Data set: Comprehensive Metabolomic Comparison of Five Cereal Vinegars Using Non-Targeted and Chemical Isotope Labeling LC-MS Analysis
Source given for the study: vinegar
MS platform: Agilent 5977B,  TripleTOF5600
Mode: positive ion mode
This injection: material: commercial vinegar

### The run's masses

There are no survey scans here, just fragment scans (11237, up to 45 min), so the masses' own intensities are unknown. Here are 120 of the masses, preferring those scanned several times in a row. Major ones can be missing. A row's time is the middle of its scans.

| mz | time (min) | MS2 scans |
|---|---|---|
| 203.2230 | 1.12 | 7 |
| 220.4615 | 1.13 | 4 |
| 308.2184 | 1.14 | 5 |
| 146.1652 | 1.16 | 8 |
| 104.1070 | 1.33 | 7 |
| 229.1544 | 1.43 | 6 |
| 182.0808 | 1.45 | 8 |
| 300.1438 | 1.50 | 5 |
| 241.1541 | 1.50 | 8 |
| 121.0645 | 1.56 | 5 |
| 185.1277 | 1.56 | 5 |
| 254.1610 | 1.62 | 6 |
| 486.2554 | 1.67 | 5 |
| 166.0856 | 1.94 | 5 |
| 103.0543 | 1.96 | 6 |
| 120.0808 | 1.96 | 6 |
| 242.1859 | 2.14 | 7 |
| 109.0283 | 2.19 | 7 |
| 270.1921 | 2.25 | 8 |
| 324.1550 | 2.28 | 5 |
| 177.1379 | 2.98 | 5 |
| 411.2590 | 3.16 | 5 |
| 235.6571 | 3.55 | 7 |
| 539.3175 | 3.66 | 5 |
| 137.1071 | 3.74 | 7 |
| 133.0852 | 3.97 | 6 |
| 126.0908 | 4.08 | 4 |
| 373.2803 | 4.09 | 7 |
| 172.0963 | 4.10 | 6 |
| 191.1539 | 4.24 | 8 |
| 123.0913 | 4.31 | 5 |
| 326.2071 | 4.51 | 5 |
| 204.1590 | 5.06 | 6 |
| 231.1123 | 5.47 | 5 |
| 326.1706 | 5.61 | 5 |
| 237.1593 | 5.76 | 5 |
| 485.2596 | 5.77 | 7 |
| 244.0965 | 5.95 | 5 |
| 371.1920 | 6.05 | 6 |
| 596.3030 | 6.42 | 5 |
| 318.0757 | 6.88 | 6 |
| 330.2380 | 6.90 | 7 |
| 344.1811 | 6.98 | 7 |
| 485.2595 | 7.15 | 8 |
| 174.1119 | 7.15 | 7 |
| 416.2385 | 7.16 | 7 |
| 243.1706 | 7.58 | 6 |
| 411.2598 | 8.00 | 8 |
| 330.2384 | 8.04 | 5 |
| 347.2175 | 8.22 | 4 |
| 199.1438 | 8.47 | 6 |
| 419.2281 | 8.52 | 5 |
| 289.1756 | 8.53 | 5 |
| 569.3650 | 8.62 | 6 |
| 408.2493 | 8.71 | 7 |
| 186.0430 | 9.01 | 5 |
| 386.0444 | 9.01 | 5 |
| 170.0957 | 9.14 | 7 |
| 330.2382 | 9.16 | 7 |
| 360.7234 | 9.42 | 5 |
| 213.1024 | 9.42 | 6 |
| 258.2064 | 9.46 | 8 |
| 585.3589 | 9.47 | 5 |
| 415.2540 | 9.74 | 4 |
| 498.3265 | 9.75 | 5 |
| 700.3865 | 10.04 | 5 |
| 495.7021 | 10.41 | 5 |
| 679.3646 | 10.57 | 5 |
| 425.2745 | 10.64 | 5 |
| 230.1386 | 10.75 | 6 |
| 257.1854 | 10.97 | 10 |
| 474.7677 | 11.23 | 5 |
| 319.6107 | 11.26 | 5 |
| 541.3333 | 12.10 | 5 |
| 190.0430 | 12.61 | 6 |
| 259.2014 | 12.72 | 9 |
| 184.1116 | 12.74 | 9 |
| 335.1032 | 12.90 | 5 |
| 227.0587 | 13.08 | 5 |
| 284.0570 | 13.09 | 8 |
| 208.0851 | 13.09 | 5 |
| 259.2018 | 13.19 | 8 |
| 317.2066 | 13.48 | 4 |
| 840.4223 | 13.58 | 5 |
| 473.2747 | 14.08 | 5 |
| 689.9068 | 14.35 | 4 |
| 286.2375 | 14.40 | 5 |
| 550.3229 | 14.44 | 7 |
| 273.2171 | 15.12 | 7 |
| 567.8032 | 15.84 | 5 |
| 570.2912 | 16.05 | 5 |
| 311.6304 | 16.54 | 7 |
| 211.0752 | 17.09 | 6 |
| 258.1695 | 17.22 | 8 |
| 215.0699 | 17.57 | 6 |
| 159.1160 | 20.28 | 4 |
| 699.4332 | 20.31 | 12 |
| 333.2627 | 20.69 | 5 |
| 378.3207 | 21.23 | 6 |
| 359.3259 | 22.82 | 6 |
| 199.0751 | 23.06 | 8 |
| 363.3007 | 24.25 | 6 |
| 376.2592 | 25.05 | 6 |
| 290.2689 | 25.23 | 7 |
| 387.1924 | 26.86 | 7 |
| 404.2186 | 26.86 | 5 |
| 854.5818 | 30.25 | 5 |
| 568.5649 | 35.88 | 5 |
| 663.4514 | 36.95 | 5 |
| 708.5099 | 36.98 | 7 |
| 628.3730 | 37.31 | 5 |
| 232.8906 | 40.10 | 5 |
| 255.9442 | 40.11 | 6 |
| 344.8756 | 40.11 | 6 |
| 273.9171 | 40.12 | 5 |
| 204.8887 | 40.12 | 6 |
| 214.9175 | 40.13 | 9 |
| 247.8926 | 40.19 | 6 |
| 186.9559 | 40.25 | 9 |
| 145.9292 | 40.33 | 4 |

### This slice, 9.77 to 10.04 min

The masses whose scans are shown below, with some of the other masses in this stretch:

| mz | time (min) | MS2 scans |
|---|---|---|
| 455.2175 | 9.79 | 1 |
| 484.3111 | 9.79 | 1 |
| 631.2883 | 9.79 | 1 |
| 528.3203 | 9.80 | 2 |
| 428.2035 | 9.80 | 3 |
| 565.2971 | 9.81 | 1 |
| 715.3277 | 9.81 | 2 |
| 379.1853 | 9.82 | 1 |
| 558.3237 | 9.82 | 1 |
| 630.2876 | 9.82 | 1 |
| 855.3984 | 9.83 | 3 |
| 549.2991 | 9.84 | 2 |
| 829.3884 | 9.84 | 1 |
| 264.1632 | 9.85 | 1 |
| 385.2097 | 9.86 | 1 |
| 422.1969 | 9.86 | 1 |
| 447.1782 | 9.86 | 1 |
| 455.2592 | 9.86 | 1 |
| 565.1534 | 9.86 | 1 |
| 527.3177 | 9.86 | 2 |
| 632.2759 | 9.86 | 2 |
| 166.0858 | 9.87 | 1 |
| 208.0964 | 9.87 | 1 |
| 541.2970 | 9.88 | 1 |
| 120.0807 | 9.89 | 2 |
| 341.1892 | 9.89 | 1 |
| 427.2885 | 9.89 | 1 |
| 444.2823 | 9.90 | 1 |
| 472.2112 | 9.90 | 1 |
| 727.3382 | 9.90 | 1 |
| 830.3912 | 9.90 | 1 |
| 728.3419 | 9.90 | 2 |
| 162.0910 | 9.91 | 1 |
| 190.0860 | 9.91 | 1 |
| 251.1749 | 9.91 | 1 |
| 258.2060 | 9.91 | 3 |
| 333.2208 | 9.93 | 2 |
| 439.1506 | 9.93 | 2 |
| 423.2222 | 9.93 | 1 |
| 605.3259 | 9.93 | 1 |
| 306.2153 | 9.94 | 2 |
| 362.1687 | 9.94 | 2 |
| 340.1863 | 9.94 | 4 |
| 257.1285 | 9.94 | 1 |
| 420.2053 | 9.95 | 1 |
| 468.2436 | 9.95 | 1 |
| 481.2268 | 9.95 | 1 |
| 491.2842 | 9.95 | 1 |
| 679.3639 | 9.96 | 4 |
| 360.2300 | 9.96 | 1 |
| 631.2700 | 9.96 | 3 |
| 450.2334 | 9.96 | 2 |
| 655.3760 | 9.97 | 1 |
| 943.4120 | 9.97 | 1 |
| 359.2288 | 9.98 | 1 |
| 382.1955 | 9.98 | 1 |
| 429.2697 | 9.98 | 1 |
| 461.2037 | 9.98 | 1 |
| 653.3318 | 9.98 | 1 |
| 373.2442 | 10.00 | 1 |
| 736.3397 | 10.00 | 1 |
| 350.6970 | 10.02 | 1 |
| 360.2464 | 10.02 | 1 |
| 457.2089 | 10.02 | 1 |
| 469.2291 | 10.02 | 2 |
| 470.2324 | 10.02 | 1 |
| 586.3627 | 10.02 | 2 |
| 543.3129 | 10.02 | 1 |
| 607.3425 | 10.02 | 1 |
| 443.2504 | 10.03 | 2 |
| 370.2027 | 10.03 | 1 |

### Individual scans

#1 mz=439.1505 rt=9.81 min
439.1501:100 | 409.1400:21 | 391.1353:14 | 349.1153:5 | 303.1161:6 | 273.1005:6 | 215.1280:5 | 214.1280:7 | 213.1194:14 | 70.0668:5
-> Mass differences fit CH2O to 409.1400.

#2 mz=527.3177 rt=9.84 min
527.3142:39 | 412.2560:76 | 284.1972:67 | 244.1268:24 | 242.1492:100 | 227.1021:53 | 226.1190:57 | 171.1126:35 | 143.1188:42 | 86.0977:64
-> C24H43N6O7+; most likely C24H42N6O7 as [M+H]+. No structure assigned. (p = 1.00).
Peak formulas, by exact mass: 86.0977 = C5H12N+; 143.1188 = C7H15N2O+; 171.1126 = C8H15N2O2+; 226.1190 = C10H16N3O3+; 227.1021 = C10H15N2O4+; 244.1268 = C5H18N5O6+; 284.1972 = C14H26N3O3+; 412.2560 = C19H34N5O5+ (loss of C5H9NO2); 527.3142 = precursor

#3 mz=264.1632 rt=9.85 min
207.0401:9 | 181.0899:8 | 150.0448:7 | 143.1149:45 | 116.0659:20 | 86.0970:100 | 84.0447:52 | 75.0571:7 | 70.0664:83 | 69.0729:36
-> Fragments with one fitting formula: 86.0970 C5H12N+.

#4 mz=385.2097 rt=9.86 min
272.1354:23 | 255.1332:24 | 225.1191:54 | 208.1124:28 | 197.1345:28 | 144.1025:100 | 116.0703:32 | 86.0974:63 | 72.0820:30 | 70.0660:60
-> Fragments with one fitting formula: 116.0703 C5H10NO2+, 86.0974 C5H12N+, 72.0820 C4H10N+, 70.0660 C4H8N+.

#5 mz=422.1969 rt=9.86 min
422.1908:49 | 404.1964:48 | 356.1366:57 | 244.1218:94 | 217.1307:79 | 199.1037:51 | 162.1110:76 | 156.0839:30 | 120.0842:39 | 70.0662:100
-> Fragments with one fitting formula: 70.0662 C4H8N+.

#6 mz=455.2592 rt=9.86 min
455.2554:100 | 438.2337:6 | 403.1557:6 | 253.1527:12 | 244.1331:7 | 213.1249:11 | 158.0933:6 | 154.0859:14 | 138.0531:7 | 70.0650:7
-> Mass differences fit NH3 to 438.2337. Fragments with one fitting formula: 70.0650 C4H8N+.

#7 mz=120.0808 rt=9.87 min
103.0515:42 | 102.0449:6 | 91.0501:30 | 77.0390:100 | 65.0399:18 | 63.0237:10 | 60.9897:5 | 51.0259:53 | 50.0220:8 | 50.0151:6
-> Composition C8H10N+; not identified further. Possibly formed in the source.

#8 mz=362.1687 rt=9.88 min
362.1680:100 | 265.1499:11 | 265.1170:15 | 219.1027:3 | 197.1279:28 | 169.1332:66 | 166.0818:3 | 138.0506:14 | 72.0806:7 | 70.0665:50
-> Tentatively CCC(C)C(NC(=O)C1CCC(=O)N1)C(=O)N1CCCC1C(=O)O or a related isomer (C16H25N3O5, [M+Na]+). This ion alone may not settle the call. (p = 0.55).
Peak formulas, by exact mass: 72.0806 = C4H10N+; 166.0818 = C4H12N3O4+ (loss of C12H13NaO); 169.1332 = C9H17N2O+ (loss of C7H8NNaO4); 197.1279 = C10H17N2O2+ (loss of C6H8NNaO3); 219.1027 = C13H15O3+ (loss of C3H10N3NaO2); 362.1680 = precursor

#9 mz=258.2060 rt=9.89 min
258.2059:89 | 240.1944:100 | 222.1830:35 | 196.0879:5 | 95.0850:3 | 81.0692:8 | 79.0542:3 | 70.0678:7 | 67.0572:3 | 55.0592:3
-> Best ion formula, uncertain: C14H28NO3+. A better scan would help confirm this.

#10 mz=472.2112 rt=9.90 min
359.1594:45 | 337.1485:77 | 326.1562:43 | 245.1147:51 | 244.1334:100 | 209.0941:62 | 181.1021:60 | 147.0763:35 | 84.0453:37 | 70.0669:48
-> Mass differences fit C6H10O4 to 326.1562. Fragments with one fitting formula: 147.0763 C5H11N2O3+, 84.0453 C4H6NO+.

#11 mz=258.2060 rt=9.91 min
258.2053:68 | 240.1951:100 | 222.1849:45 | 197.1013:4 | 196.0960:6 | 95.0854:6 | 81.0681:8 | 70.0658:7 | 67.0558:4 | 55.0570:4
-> C14H28NO3+; most likely C14H27NO3 as [M+H]+. No structure assigned. (p = 0.91).
Peak formulas, by exact mass: 70.0658 = C4H8N+ (loss of C10H20O3); 95.0854 = C7H11+ (loss of C7H17NO3); 222.1849 = C14H24NO+ (loss of 2 H2O); 240.1951 = C14H26NO2+ (loss of H2O); 258.2053 = precursor
Possible structures for C14H27NO3 [M+H]+ (probability): CC1NC(CCCCCCCC(=O)O)CCC1O 0.21; none of these 0.79

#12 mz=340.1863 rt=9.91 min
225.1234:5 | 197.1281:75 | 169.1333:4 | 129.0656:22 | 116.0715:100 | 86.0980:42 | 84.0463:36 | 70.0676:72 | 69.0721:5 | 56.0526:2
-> Elutes with scan 8, and together they fit one molecule, C16H25N3O5, as [M+Na]+ there and [M+H]+ here. That would make the ion C16H26N3O5+.
Peak formulas, by exact mass: 116.0715 = C5H10NO2+; 129.0656 = C5H9N2O2+; 197.1281 = C10H17N2O2+ (loss of C6H9NO3); 225.1234 = C11H17N2O3+ (loss of C5H9NO2)
Possible structures for C16H25N3O5 [M+H]+ (probability): CCC(C)C(NC(=O)C1CCC(=O)N1)C(=O)N1CCCC1C(=O)O 0.52; CC(C)CC(NC(=O)C1CCC(=O)N1)C(=O)N1CCCC1C(=O)O 0.11; none of these 0.37

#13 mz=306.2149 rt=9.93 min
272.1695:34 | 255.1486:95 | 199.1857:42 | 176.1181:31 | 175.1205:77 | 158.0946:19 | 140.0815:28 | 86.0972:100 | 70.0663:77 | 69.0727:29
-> Fragments with one fitting formula: 140.0815 C6H10N3O+, 86.0972 C5H12N+, 70.0663 C4H8N+.

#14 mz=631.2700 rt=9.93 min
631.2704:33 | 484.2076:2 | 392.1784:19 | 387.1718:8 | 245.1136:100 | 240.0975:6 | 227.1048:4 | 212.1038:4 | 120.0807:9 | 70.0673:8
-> C29H39N6O10+; most likely C29H38N6O10 as [M+H]+. No structure assigned. (p = 0.99).
Peak formulas, by exact mass: 120.0807 = C8H10N+; 212.1038 = C9H14N3O3+; 240.0975 = C10H14N3O4+; 631.2704 = precursor
Possible structures for C29H38N6O10 [M+H]+ (probability): NC(=O)CCC(NC(=O)C1CCC(=O)N1)C(=O)NC(Cc1ccccc1)C(=O)N1CCCC1C(=O)NC(CCC(=O)O)C(=O)O (in silico) 0.21; none of these 0.79

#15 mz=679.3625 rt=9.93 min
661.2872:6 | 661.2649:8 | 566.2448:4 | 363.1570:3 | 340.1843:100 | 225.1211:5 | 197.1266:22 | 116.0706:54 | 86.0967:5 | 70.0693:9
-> Comes out with scan 8, and the two masses fit one molecule, C16H25N3O5, as [M+Na]+ there and [2M+H]+ here. So this ion is probably C32H51N6O10+.
Peak formulas, by exact mass: 86.0967 = C5H12N+; 116.0706 = C5H10NO2+; 197.1266 = C8H15N5O+•; 340.1843 = C11H26N5O7+

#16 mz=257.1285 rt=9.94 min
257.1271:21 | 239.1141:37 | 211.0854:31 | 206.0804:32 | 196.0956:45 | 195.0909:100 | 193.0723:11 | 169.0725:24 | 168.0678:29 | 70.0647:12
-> Best ion formula, uncertain: C15H17N2O2+.

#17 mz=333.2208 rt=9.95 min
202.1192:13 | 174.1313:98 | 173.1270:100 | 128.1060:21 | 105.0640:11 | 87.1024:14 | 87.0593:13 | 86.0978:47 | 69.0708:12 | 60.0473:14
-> Composition C15H30N3O5+; not identified further. The selected precursor is its M+1 isotope peak.

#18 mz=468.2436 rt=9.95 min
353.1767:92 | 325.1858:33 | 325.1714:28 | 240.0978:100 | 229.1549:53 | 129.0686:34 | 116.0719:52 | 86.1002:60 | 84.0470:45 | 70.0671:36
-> C21H34N5O7+; most likely C21H33N5O7 as [M+H]+. No structure assigned. (p = 0.93). Class: Polypeptides.
Peak formulas, by exact mass: 116.0719 = C5H10NO2+; 229.1549 = C11H21N2O3+; 240.0978 = C10H14N3O4+; 325.1714 = C11H25N4O7+ (loss of C10H9N); 325.1858 = C15H25N4O4+ (loss of C6H9NO3)
Possible structures for C21H33N5O7 [M+H]+ (probability): CCC(C)C(NC(=O)C(CCC(N)=O)NC(=O)C1CCC(=O)N1)C(=O)N1CCCC1C(=O)O (in silico) 0.19; none of these 0.81

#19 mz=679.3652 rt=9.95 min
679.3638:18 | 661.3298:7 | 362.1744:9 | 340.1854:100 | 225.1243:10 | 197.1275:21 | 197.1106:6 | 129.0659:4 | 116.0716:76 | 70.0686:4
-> Comes out with scan 8, and together they fit one molecule, C16H25N3O5, as [M+Na]+ there and [2M+H]+ here. The ion is then C32H51N6O10+.
Peak formulas, by exact mass: 116.0716 = C5H10NO2+; 129.0659 = C5H9N2O2+; 225.1243 = C11H17N2O3+; 679.3638 = precursor

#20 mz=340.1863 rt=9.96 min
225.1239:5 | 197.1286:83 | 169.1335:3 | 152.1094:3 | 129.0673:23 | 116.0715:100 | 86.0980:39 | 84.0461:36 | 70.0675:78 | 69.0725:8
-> Appears at about the same time as scan 8, and together they fit one molecule, C16H25N3O5, as [M+Na]+ there and [M+H]+ here. The ion is then C16H26N3O5+.
Peak formulas, by exact mass: 116.0715 = C5H10NO2+; 197.1286 = C10H17N2O2+ (loss of C6H9NO3); 225.1239 = C11H17N2O3+ (loss of C5H9NO2)

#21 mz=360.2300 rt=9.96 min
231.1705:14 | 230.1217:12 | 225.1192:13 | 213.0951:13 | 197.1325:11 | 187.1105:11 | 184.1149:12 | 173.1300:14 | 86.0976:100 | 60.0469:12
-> Best ion formula, uncertain: C16H31N4O5+. The selected precursor is its M+1 isotope peak. (p = 0.58)

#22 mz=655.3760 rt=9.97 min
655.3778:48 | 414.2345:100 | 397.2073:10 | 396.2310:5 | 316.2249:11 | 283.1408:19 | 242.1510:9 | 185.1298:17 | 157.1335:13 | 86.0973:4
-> C29H51N8O9+; most likely C29H50N8O9 as [M+H]+. No structure assigned. (p = 0.79).
Peak formulas, by exact mass: 86.0973 = C5H12N+; 157.1335 = C8H17N2O+; 185.1298 = C9H17N2O2+; 242.1510 = C11H20N3O3+; 414.2345 = C18H32N5O6+; 655.3778 = precursor

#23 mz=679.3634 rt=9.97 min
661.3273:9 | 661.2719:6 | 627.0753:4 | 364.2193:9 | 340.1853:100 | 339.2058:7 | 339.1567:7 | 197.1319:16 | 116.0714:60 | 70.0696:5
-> Comes out with scan 8, and together they fit one molecule, C16H25N3O5, as [M+Na]+ there and [2M+H]+ here. The ion is then C32H51N6O10+.
Peak formulas, by exact mass: 116.0714 = C5H10NO2+; 197.1319 = C15H17+; 364.2193 = C14H30N5O6+

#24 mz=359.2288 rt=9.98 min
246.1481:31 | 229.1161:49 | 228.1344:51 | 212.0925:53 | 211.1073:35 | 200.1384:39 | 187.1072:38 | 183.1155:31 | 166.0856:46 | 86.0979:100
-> Composition C16H31N4O5+; not identified further. (p = 1.00).
Peak formulas, by exact mass: 166.0856 = C9H12NO2+ (loss of C7H19N3O3); 187.1072 = C8H15N2O3+ (loss of C8H16N2O2); 200.1384 = C9H18N3O2+ (loss of C7H13NO3); 211.1073 = C10H15N2O3+ (loss of C6H16N2O2); 212.0925 = C10H14NO4+ (loss of C6H17N3O); 228.1344 = C10H18N3O3+ (loss of C6H13NO2)

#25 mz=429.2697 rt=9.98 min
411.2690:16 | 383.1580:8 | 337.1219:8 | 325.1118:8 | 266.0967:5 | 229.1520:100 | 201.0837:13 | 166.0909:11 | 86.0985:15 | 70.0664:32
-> Composition C20H37N4O6+; not identified further. Some main peaks are unassigned, so the spectrum may be mixed.

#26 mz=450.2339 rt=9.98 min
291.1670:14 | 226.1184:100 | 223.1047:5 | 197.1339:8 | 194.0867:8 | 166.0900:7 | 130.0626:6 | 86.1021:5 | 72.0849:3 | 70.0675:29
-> Best ion formula, uncertain: C21H32N5O6+. (p = 0.62).
Peak formulas, by exact mass: 197.1339 = C15H17+; 223.1047 = C6H15N4O5+; 226.1184 = C10H16N3O3+; 291.1670 = C11H23N4O5+ (loss of C10H9NO)

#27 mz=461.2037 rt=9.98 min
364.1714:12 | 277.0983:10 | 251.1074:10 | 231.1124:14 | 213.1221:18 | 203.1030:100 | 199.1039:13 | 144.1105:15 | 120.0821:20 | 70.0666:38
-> Fragments with one fitting formula: 120.0821 C8H10N+.

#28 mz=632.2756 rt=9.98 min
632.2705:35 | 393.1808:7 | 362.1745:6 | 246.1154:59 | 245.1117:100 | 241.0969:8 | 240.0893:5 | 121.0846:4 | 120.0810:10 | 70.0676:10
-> C29H39N6O10+; most likely C29H38N6O10 as [M+H]+. No structure assigned. The selected precursor is its M+1 isotope peak. (p = 0.87)

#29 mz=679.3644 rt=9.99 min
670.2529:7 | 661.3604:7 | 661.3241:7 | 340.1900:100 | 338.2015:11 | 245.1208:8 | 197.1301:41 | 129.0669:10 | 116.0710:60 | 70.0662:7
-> Appears at about the same time as scan 8, and together they fit one molecule, C16H25N3O5, as [M+Na]+ there and [2M+H]+ here. So this ion is probably C32H51N6O10+.
Peak formulas, by exact mass: 70.0662 = C4H8N+; 116.0710 = C5H10NO2+; 129.0669 = C5H9N2O2+; 197.1301 = C10H17N2O2+; 661.3604 = C32H49N6O9+ (loss of H2O)

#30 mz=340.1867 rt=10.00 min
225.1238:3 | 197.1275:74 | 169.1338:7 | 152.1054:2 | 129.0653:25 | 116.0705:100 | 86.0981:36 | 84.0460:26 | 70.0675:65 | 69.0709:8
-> Elutes with scan 8, and together they fit one molecule, C16H25N3O5, as [M+Na]+ there and [M+H]+ here. So this ion is probably C16H26N3O5+.
Peak formulas, by exact mass: 69.0709 = C5H9+; 116.0705 = C5H10NO2+; 129.0653 = C5H9N2O2+; 169.1338 = C9H17N2O+ (loss of C7H9NO4); 197.1275 = C10H17N2O2+ (loss of C6H9NO3)
Possible structures for C16H25N3O5 [M+H]+ (probability): CCC(C)C(NC(=O)C1CCC(=O)N1)C(=O)N1CCCC1C(=O)O 0.52; CC(C)CC(NC(=O)C1CCC(=O)N1)C(=O)N1CCCC1C(=O)O 0.11; none of these 0.37

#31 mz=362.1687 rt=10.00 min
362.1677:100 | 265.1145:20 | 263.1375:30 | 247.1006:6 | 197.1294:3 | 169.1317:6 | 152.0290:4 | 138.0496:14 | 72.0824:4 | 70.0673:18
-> Composition C16H25N3NaO5+; not identified further. This ion alone may not settle the call.

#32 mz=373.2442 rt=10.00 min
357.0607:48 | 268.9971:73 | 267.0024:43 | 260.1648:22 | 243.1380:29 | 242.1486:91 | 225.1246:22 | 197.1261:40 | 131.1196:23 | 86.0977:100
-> Best ion formula, uncertain: C17H33N4O5+. A better scan would help confirm this.

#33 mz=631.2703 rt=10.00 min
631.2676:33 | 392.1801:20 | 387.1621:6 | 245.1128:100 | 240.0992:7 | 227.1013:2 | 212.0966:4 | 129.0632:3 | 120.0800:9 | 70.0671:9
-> C29H39N6O10+; most likely C29H38N6O10 as [M+H]+. No structure assigned. (p = 0.99).
Peak formulas, by exact mass: 120.0800 = C8H10N+; 240.0992 = C10H14N3O4+; 245.1128 = C10H17N2O5+; 631.2676 = precursor
Possible structures for C29H38N6O10 [M+H]+ (probability): NC(=O)CCC(NC(=O)C1CCC(=O)N1)C(=O)NC(Cc1ccccc1)C(=O)N1CCCC1C(=O)NC(CCC(=O)O)C(=O)O (in silico) 0.21; none of these 0.79

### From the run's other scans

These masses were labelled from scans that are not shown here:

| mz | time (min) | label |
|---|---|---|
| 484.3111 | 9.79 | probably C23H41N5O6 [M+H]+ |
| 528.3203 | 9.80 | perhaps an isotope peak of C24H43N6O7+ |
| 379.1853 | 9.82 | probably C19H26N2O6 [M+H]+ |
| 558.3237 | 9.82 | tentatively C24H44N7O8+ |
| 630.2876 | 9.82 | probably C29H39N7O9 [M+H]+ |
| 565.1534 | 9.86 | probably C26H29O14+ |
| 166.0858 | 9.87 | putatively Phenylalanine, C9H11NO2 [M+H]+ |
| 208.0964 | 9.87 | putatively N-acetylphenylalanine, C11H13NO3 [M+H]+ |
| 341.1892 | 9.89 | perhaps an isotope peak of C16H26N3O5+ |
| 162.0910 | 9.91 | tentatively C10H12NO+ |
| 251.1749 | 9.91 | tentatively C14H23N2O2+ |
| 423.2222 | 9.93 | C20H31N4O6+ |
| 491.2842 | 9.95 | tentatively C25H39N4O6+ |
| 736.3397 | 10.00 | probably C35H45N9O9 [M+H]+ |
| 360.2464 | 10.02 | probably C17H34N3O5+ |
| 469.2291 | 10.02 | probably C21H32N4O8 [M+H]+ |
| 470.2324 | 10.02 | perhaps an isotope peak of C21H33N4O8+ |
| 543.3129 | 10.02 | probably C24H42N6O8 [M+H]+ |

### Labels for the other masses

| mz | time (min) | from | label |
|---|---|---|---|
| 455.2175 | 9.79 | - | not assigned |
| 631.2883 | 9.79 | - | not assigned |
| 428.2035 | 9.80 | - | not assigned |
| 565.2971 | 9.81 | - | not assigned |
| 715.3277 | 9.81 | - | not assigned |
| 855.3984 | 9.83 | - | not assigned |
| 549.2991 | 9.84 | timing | probably [M+Na]+ of the molecule that gives 527.3177 (C24H42N6O7) |
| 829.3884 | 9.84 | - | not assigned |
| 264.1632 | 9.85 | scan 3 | not assigned |
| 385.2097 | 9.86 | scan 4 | not assigned |
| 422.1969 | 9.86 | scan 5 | not assigned |
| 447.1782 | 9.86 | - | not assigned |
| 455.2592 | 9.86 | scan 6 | not assigned |
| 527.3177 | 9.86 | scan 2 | probably C24H42N6O7 [M+H]+ |
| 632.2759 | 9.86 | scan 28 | perhaps an isotope peak of C29H39N6O10+ |
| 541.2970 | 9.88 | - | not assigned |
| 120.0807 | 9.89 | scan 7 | probably C8H10N+ |
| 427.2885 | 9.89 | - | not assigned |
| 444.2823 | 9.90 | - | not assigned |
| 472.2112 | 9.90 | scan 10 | not assigned |
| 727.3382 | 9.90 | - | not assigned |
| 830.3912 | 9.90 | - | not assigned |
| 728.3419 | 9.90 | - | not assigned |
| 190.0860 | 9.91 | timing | probably [M+H-H2O]+ of the molecule that gives 208.0964 (putatively N-acetylphenylalanine) |
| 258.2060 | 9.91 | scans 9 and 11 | probably C14H27NO3 [M+H]+ |
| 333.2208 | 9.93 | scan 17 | perhaps an isotope peak of C15H30N3O5+ |
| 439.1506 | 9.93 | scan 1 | not assigned |
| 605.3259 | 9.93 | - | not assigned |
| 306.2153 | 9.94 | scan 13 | not assigned |
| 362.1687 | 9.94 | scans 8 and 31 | tentatively CCC(C)C(NC(=O)C1CCC(=O)N1)C(=O)N1CCCC1C(=O)O or an isomer, C16H25N3O5 [M+Na]+ |
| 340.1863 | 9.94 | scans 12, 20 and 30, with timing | probably [M+H]+ of the molecule that gives 362.1687 (tentatively CCC(C)C(NC(=O)C1CCC(=O)N1)C(=O)N1CCCC1C(=O)O or an isomer) |
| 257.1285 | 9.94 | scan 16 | tentatively C15H17N2O2+ |
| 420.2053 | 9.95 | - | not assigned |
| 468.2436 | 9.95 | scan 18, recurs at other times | probably C21H33N5O7 [M+H]+ (perhaps background, or a peak's tail) |
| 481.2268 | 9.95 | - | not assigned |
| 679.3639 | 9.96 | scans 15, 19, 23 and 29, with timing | probably [2M+H]+ of the molecule that gives 362.1687 (tentatively CCC(C)C(NC(=O)C1CCC(=O)N1)C(=O)N1CCCC1C(=O)O or an isomer) |
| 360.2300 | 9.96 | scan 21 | perhaps an isotope peak of C16H31N4O5+ |
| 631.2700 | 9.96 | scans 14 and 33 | probably C29H38N6O10 [M+H]+ |
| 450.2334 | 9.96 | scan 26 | tentatively C21H32N5O6+ |
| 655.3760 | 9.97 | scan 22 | probably C29H50N8O9 [M+H]+ |
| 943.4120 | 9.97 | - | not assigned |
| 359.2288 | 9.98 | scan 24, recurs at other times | C16H31N4O5+ (perhaps background, or a peak's tail) |
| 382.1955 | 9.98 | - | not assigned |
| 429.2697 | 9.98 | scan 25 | probably C20H37N4O6+ (the spectrum may be mixed) |
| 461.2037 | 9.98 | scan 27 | not assigned |
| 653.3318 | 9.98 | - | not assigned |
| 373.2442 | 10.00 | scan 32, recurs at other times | tentatively C17H33N4O5+ (perhaps background, or a peak's tail) |
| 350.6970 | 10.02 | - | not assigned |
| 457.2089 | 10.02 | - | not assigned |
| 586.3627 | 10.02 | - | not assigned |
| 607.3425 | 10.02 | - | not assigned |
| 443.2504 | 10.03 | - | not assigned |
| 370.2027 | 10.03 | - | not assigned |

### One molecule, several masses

- At 9.86 min, 2 masses probably come from one molecule, C24H42N6O7: 527.3177 [M+H]+ and 549.2991 [M+Na]+.
- At 9.87 min, 2 masses probably come from one molecule, putatively N-acetylphenylalanine (C11H13NO3): 208.0964 [M+H]+ and 190.0860 [M+H-H2O]+.
- At 9.94 min, 3 masses probably come from one molecule, tentatively CCC(C)C(NC(=O)C1CCC(=O)N1)C(=O)N1CCCC1C(=O)O or an isomer (C16H25N3O5): 362.1687 [M+Na]+, 340.1863 [M+H]+ and 679.3639 [2M+H]+.